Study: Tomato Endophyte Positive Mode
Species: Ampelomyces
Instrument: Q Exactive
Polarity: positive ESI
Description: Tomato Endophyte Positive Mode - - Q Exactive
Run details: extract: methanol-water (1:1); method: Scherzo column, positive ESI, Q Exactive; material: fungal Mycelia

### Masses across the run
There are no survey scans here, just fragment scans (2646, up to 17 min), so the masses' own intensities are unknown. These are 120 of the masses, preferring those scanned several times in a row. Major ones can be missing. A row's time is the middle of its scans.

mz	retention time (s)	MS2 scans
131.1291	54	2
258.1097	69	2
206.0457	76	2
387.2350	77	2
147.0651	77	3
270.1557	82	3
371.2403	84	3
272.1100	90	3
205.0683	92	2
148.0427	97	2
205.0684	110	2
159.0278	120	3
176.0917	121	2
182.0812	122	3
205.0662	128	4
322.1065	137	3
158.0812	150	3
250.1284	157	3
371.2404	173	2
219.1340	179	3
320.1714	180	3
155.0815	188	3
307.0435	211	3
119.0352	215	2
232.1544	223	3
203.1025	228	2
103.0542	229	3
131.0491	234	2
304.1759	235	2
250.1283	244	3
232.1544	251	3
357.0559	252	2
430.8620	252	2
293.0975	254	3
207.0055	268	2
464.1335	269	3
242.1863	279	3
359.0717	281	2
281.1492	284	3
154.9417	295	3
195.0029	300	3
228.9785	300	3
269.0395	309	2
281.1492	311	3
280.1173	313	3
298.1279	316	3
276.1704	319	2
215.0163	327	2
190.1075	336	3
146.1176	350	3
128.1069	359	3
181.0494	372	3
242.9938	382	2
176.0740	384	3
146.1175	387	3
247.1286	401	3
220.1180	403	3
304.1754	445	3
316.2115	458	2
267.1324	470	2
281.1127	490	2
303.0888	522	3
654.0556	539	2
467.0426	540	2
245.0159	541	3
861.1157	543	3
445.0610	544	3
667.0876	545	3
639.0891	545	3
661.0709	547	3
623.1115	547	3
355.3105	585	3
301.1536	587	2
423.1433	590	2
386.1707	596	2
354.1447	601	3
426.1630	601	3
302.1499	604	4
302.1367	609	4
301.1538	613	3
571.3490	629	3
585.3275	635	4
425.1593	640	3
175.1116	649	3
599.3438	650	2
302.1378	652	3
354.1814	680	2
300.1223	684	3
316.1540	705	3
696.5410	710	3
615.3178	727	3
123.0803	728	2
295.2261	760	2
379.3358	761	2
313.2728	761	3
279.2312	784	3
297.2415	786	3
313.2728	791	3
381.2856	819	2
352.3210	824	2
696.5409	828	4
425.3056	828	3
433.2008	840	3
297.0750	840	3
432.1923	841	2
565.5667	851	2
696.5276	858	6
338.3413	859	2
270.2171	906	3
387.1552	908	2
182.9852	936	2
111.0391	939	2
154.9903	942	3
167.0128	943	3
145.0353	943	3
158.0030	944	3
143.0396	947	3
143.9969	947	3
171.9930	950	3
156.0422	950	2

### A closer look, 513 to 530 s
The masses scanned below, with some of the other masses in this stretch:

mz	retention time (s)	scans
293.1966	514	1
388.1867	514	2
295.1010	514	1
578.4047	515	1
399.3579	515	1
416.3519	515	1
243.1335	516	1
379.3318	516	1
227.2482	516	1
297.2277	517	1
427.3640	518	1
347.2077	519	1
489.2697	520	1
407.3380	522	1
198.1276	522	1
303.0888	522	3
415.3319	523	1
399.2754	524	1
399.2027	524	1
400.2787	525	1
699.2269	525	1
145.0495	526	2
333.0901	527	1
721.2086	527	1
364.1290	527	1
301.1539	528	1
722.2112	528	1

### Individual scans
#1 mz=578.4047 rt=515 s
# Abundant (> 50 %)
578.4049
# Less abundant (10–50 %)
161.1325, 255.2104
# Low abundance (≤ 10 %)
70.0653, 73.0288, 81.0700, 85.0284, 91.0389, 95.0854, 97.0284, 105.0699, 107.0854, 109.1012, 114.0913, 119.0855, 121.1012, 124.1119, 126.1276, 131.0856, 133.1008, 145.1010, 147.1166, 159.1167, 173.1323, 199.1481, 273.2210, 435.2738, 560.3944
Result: Composition C33H56NO7+; not identified further.
Peak formulas, by exact mass: 70.0653 C4H8N+; 73.0288 C3H5O2+; 81.0700 C6H9+; 85.0284 C4H5O2+; 91.0389 C3H7O3+; 95.0854 C7H11+; 97.0284 C5H5O2+; 105.0699 C8H9+; 107.0854 C8H11+; 109.1012 C8H13+; 114.0913 C6H12NO+; 119.0855 C9H11+; 121.1012 C9H13+; 124.1119 C8H14N+; 126.1276 C8H16N+; 131.0856 C10H11+; 133.1008 C10H13+; 145.1010 C11H13+; 147.1166 C11H15+; 159.1167 C12H15+; 161.1325 C12H17+; 173.1323 C13H17+; 199.1481 C15H19+; 255.2104 C19H27+; 273.2210 C19H29O+; 435.2738 C25H39O6+; 560.3944 C33H54NO6+ (loss of H2O); 578.4049 C33H56NO7+ precursor

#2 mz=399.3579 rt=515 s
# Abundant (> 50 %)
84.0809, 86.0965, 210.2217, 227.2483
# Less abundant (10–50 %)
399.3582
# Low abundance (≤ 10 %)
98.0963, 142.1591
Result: C23H47N2O3+; most likely C23H46N2O3 as [M+H]+. No structure assigned. Class: Carboxylic acids and derivatives.
Peak formulas, by exact mass: 84.0809 C5H10N+; 86.0965 C5H12N+; 98.0963 C6H12N+; 142.1591 C9H20N+; 210.2217 C14H28N+; 227.2483 C14H31N2+; 399.3582 C23H47N2O3+ precursor

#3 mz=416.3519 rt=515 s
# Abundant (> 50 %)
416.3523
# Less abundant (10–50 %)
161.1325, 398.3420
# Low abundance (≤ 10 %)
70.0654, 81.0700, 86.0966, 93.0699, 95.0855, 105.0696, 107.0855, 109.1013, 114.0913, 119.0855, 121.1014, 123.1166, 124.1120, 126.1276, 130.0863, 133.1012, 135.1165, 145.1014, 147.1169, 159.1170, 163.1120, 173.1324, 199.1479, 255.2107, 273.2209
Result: Tomatidine, C27H45NO2, [M+H]+, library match (level 2). SMILES CC1CCC2(NC1)OC1CC3C4CCC5CC(O)CCC5(C)C4CCC3(C)C1C2C.
Peak formulas, by exact mass: 70.0654 C4H8N+; 81.0700 C6H9+; 93.0699 C7H9+; 95.0855 C7H11+; 105.0696 C8H9+; 107.0855 C8H11+; 109.1013 C8H13+; 114.0913 C6H12NO+; 119.0855 C9H11+; 121.1014 C9H13+; 123.1166 C9H15+; 124.1120 C8H14N+; 126.1276 C8H16N+; 133.1012 C10H13+; 135.1165 C10H15+; 145.1014 C11H13+; 147.1169 C11H15+; 159.1170 C12H15+; 161.1325 C12H17+; 163.1120 C11H15O+; 173.1324 C13H17+; 199.1479 C15H19+; 255.2107 C19H27+; 273.2209 C19H29O+; 398.3420 C27H44NO+ (loss of H2O); 416.3523 C27H46NO2+ precursor

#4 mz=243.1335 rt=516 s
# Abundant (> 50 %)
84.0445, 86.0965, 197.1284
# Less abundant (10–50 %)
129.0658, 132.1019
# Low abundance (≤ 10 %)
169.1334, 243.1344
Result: C11H19N2O4+; most likely C11H18N2O4 as [M+H]+. No structure assigned. Class: Carboxylic acids and derivatives.
Ranked candidates for C11H18N2O4 [M+H]+: 3-(5-butan-2-yl-3,6-dioxopiperazin-2-yl)propanoic acid, CCC(C)C1NC(=O)C(CCC(=O)O)NC1=O (4%); PyroglutamylIsoleucine, CCC(C)C(NC(=O)C1CCC(=O)N1)C(=O)O (4%); Pyroglutamylleucine, CC(C)CC(NC(=O)C1CCC(=O)N1)C(=O)O (4%); other (88%)
Peak formulas, by exact mass: 84.0445 C4H6NO+; 86.0965 C5H12N+; 129.0658 C5H9N2O2+; 132.1019 C6H14NO2+; 197.1284 C10H17N2O2+ (loss of CH2O2); 243.1344 C11H19N2O4+ precursor

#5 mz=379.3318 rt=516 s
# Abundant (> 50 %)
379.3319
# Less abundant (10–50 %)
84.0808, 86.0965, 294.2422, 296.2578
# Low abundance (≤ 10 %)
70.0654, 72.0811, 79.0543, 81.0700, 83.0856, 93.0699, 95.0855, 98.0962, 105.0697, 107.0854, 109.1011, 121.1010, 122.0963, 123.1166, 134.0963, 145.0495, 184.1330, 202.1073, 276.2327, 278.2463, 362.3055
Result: Composition C23H43N2O2+; not identified further.
Peak formulas, by exact mass: 70.0654 C4H8N+; 72.0811 C4H10N+; 79.0543 C6H7+; 81.0700 C6H9+; 83.0856 C6H11+; 84.0808 C5H10N+; 86.0965 C5H12N+; 93.0699 C7H9+; 95.0855 C7H11+; 98.0962 C6H12N+; 105.0697 C8H9+; 107.0854 C8H11+; 109.1011 C8H13+; 121.1010 C9H13+; 123.1166 C9H15+; 134.0963 C9H12N+; 184.1330 C10H18NO2+; 276.2327 C18H30NO+; 294.2422 C18H32NO2+ (loss of C5H11N); 296.2578 C18H34NO2+ (loss of C5H9N); 362.3055 C23H40NO2+ (loss of NH3); 379.3319 C23H43N2O2+ precursor

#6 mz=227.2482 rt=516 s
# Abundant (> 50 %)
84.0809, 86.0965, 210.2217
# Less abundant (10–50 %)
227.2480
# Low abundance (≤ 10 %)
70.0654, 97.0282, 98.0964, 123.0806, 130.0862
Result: Composition C14H31N2+; not identified further.
Peak formulas, by exact mass: 70.0654 C4H8N+; 84.0809 C5H10N+; 86.0965 C5H12N+; 98.0964 C6H12N+; 210.2217 C14H28N+ (loss of NH3); 227.2480 C14H31N2+ precursor

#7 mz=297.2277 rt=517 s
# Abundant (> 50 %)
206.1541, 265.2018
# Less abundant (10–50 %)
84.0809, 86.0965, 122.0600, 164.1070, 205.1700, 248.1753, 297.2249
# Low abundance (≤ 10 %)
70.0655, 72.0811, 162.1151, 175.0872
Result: Formula candidates: C15H29N4O2+ 0.16. Precursor loses CH4O to 265.2018. Fragments with one fitting formula: 164.1070 C10H14NO+, 122.0600 C7H8NO+, 86.0965 C5H12N+, 84.0809 C5H10N+, 72.0811 C4H10N+, 70.0655 C4H8N+.

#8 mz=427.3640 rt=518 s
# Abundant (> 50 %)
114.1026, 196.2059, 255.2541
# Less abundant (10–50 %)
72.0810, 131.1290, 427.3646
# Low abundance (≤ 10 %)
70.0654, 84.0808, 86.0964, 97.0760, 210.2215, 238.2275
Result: C23H47N4O3+; most likely C23H46N4O3 as [M+H]+. No structure assigned.
Peak formulas, by exact mass: 70.0654 C4H8N+; 72.0810 C4H10N+; 84.0808 C5H10N+; 86.0964 C5H12N+; 97.0760 C5H9N2+; 114.1026 C5H12N3+; 131.1290 C5H15N4+; 196.2059 C13H26N+; 238.2275 C14H28N3+; 255.2541 C14H31N4+; 427.3646 C23H47N4O3+ precursor

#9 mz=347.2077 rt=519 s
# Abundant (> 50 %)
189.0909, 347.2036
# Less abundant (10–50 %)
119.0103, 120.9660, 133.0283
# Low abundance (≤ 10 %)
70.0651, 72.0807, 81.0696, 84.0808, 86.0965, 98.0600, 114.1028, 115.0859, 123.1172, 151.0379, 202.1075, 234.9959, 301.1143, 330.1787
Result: Formula candidates: C18H27N4O3+ 0.65. If right, neutral C18H26N4O3, [M+H]+. If C18H27N4O3+: assigned product ions: 189.0909 C12H13O2+, 133.0283 C8H5O2+, 123.1172 C9H15+, 115.0859 C5H11N2O+, 114.1028 C5H12N3+, 98.0600 C5H8NO+, 86.0965 C5H12N+, 84.0808 C5H10N+, 81.0696 C6H9+, 72.0807 C4H10N+, 70.0651 C4H8N+.

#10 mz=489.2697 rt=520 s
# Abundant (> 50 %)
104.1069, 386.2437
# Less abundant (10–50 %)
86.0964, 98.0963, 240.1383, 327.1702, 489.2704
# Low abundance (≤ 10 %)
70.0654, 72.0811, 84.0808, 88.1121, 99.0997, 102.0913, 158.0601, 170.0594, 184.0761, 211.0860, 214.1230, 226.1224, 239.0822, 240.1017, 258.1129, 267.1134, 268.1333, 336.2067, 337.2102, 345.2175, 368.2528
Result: Formula candidates: C25H37N4O6+ 0.13. Fragments with one fitting formula: 104.1069 C5H14NO+, 98.0963 C6H12N+, 86.0964 C5H12N+, 84.0808 C5H10N+, 70.0654 C4H8N+. Possible markers: 104.1069 (choline).

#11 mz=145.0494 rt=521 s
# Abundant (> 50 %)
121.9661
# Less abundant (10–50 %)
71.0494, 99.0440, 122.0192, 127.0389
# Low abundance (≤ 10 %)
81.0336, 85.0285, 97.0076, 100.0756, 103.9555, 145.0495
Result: Composition C6H9O4+; not identified further. Much of the strong signal is not assigned to this ion.

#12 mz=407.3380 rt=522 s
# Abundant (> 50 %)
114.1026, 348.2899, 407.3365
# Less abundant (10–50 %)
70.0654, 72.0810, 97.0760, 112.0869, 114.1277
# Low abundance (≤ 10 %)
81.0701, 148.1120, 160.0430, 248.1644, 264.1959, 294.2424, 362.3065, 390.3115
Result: C23H43N4O2+; most likely C23H42N4O2 as [M+H]+. No structure assigned.
Peak formulas, by exact mass: 70.0654 C4H8N+; 72.0810 C4H10N+; 81.0701 C6H9+; 97.0760 C5H9N2+; 112.0869 C5H10N3+; 114.1026 C5H12N3+; 114.1277 C7H16N+; 148.1120 C10H14N+; 248.1644 C15H22NO2+; 264.1959 C16H26NO2+; 294.2424 C18H32NO2+; 348.2899 C22H38NO2+ (loss of CH5N3); 390.3115 C23H40N3O2+ (loss of NH3); 407.3365 C23H43N4O2+ precursor

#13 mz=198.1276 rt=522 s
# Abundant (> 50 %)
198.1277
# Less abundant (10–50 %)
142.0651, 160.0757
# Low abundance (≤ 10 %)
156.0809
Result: Composition C14H16N+; not identified further.

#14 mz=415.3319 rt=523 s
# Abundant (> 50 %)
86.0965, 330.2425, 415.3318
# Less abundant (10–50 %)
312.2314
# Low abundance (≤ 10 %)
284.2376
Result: C26H43N2O2+; most likely C26H42N2O2 as [M+H]+. No structure assigned.
Peak formulas, by exact mass: 86.0965 C5H12N+; 284.2376 C20H30N+; 312.2314 C21H30NO+; 330.2425 C21H32NO2+ (loss of C5H11N); 415.3318 C26H43N2O2+ precursor

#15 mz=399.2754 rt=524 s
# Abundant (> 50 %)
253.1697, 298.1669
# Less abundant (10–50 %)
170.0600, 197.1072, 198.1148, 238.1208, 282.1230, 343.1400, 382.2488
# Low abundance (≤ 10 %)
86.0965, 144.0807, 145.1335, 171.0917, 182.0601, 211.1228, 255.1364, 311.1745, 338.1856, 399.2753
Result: Tentative composition C23H35N4O2+.
Peak formulas, by exact mass: 86.0965 C5H12N+; 144.0807 C10H10N+; 145.1335 C7H17N2O+; 170.0600 C11H8NO+; 182.0601 C12H8NO+; 197.1072 C13H13N2+; 198.1148 C13H14N2+•; 211.1228 C14H15N2+; 238.1208 C14H14N4+•; 253.1697 C17H21N2+; 298.1669 C18H22N2O2+•; 382.2488 C23H32N3O2+ (loss of NH3); 399.2753 C23H35N4O2+ precursor

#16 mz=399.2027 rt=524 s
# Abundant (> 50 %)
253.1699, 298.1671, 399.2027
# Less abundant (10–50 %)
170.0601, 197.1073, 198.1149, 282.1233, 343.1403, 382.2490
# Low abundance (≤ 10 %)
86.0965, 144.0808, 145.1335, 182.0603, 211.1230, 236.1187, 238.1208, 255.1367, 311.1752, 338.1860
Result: Formula candidates: C21H27N4O4+ 0.42. Precursor loses C4H8 to 343.1403. Fragments with one fitting formula: 145.1335 C7H17N2O+, 144.0808 C10H10N+.

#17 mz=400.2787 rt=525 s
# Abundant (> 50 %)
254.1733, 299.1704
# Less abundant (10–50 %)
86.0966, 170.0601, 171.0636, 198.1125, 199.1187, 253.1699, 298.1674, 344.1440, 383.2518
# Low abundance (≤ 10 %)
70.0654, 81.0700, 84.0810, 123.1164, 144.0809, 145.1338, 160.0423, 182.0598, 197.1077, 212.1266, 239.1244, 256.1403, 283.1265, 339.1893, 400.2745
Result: Precursor loses NH3 to 383.2518. Fragments with one fitting formula: 86.0966 C5H12N+, 84.0810 C5H10N+.

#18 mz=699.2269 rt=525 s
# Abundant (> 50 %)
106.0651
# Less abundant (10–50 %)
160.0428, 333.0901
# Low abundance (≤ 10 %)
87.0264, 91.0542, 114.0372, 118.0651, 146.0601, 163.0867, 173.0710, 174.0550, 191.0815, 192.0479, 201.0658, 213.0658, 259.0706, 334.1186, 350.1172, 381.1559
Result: C32H39N6O8S2+; most likely C32H38N6O8S2 as [M+H]+. No structure assigned.
Ranked candidates: CC1(C)SC(C(NC(=O)C(N)c2ccccc2)C(=O)NC(C(=O)NC2C(=O)N3C2SC(C)(C)C3C(=O)O)c2ccccc2)NC1C(=O)O as [M+H]+ (47%); Ampicillin, CC1(C)SC2C(NC(=O)C(N)c3ccccc3)C(=O)N2C1C(=O)O as [2M+H]+ (20%); other (33%)
Peak formulas, by exact mass: 106.0651 C7H8N+; 114.0372 C5H8NS+; 118.0651 C8H8N+; 146.0601 C9H8NO+; 160.0428 C6H10NO2S+; 163.0867 C9H11N2O+; 173.0710 C10H9N2O+; 174.0550 C10H8NO2+

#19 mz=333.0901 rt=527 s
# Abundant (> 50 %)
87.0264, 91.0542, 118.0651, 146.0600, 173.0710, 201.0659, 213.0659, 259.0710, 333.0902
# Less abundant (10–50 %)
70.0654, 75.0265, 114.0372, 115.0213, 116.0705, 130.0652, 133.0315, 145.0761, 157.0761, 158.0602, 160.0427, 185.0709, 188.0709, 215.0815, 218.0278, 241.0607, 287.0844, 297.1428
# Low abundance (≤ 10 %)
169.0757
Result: Tentative composition C16H17N2O4S+.
Peak formulas, by exact mass: 70.0654 C4H8N+; 75.0265 C3H7S+; 87.0264 C4H7S+; 91.0542 C7H7+; 114.0372 C5H8NS+; 115.0213 C5H7OS+; 116.0705 C5H10NO2+; 118.0651 C8H8N+; 130.0652 C9H8N+; 133.0315 C5H9O2S+; 145.0761 C9H9N2+; 146.0600 C9H8NO+; 157.0761 C10H9N2+; 158.0602 C10H8NO+; 160.0427 C6H10NO2S+; 169.0757 C11H9N2+; 173.0710 C10H9N2O+; 185.0709 C11H9N2O+; 188.0709 C11H10NO2+; 201.0659 C11H9N2O2+; 213.0659 C12H9N2O2+; 215.0815 C12H11N2O2+; 218.0278 C11H8NO2S+; 241.0607 C13H9N2O3+ (loss of C3H8OS); 259.0710 C13H11N2O4+ (loss of C3H6S); 287.0844 C15H15N2O2S+ (loss of CH2O2); 333.0902 C16H17N2O4S+ precursor

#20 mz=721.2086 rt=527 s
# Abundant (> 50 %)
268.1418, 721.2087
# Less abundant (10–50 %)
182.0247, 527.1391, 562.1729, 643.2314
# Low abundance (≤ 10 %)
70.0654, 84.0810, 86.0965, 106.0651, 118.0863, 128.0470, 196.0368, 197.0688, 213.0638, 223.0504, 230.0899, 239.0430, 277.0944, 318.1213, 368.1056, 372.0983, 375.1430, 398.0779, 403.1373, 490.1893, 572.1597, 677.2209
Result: Appears at about the same time as scan 18, and the two masses fit one molecule, C32H38N6O8S2, as [M+H]+ there and [M+Na]+ here. Likely CC1(C)SC(C(NC(=O)C(N)c2ccccc2)C(=O)NC(C(=O)NC2C(=O)N3C2SC(C)(C)C3C(=O)O)c2ccccc2)NC1C(=O)O or a close isomer (C32H38N6O8S2, [M+Na]+). Class: Peptidomimetics.
Peak formulas, by exact mass: 70.0654 C4H8N+; 86.0965 C5H12N+; 106.0651 C7H8N+; 118.0863 C5H12NO2+; 128.0470 C7H7NNa+; 196.0368 C10H7NNaO2+; 197.0688 C10H10N2NaO+; 268.1418 C14H19N3NaO+; 643.2314 C31H36N6NaO6S+ (loss of CH2O2S); 677.2209 C31H38N6NaO6S2+ (loss of CO2); 721.2087 C32H38N6NaO8S2+ precursor

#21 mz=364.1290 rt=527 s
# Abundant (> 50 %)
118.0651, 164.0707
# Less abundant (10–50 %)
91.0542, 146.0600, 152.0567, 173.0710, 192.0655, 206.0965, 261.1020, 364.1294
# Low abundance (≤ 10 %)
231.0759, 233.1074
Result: Composition C20H18N3O4+; not identified further.
Peak formulas, by exact mass: 91.0542 C7H7+; 118.0651 C8H8N+; 146.0600 C9H8NO+; 164.0707 C9H10NO2+; 173.0710 C10H9N2O+; 192.0655 C10H10NO3+; 206.0965 C15H12N+; 231.0759 C12H11N2O3+; 233.1074 C16H13N2+; 261.1020 C17H13N2O+; 364.1294 C20H18N3O4+ precursor

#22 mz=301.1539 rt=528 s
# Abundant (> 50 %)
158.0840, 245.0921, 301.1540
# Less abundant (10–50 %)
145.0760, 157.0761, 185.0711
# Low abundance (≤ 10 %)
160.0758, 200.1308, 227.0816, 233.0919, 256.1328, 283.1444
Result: C17H21N2O3+; most likely C17H20N2O3 as [M+H]+. No structure assigned.
Peak formulas, by exact mass: 145.0760 C9H9N2+; 157.0761 C10H9N2+; 158.0840 C10H10N2+•; 160.0758 C10H10NO+; 185.0711 C11H9N2O+; 227.0816 C13H11N2O2+ (loss of C4H10O); 245.0921 C13H13N2O3+ (loss of C4H8); 301.1540 C17H21N2O3+ precursor

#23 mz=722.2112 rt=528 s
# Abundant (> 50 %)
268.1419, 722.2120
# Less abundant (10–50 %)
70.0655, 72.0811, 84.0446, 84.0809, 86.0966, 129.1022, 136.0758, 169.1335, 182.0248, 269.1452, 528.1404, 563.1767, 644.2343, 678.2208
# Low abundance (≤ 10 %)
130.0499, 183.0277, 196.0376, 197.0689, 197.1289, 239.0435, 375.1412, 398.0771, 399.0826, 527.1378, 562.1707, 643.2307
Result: [M+Na]+ of C32H38N6O8S2; a weak lead is CC1(C)SC(C(NC(=O)C(N)c2ccccc2)C(=O)NC(C(=O)NC2C(=O)N3C2SC(C)(C)C3C(=O)O)c2ccccc2)NC1C(=O)O or something close to it. Class: Peptidomimetics. What was isolated is the M+1 isotope of that ion.

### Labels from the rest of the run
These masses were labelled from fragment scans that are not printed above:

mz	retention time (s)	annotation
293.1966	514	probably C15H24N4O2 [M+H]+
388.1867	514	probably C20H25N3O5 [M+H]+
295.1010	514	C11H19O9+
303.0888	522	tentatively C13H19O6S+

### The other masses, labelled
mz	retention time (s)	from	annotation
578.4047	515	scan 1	C33H56NO7+
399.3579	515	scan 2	probably C23H46N2O3 [M+H]+
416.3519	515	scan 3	putatively Tomatidine, C27H45NO2 [M+H]+
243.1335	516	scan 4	probably C11H18N2O4 [M+H]+
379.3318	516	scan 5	C23H43N2O2+
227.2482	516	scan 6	C14H31N2+
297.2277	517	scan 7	unknown
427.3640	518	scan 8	probably C23H46N4O3 [M+H]+
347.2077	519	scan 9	unknown
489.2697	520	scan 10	unknown
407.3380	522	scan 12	probably C23H42N4O2 [M+H]+
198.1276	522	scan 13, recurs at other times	probably C14H16N+ (perhaps background, or a peak's tail)
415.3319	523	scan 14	probably C26H42N2O2 [M+H]+
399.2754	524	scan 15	tentatively C23H35N4O2+
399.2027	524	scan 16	unknown
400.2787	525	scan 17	unknown
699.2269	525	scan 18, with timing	probably [M+H]+ of the molecule that gives 721.2086 (C32H38N6O8S2)
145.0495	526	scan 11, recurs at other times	probably C6H9O4+ (the spectrum may be mixed) (perhaps background, or a peak's tail)
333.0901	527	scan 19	tentatively C16H17N2O4S+
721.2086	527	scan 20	likely CC1(C)SC(C(NC(=O)C(N)c2ccccc2)C(=O)NC(C(=O)NC2C(=O)N3C2SC(C)(C)C3C(=O)O)c2ccccc2)NC1C(=O)O or an isomer, C32H38N6O8S2 [M+Na]+
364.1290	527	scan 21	C20H18N3O4+
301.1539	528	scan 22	probably C17H20N2O3 [M+H]+
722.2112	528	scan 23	perhaps an isotope peak of C32H38N6NaO8S2+

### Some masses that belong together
- At 527 s, 2 masses probably come from one molecule, likely CC1(C)SC(C(NC(=O)C(N)c2ccccc2)C(=O)NC(C(=O)NC2C(=O)N3C2SC(C)(C)C3C(=O)O)c2ccccc2)NC1C(=O)O or an isomer (C32H38N6O8S2): 721.2086 [M+Na]+ and 699.2269 [M+H]+.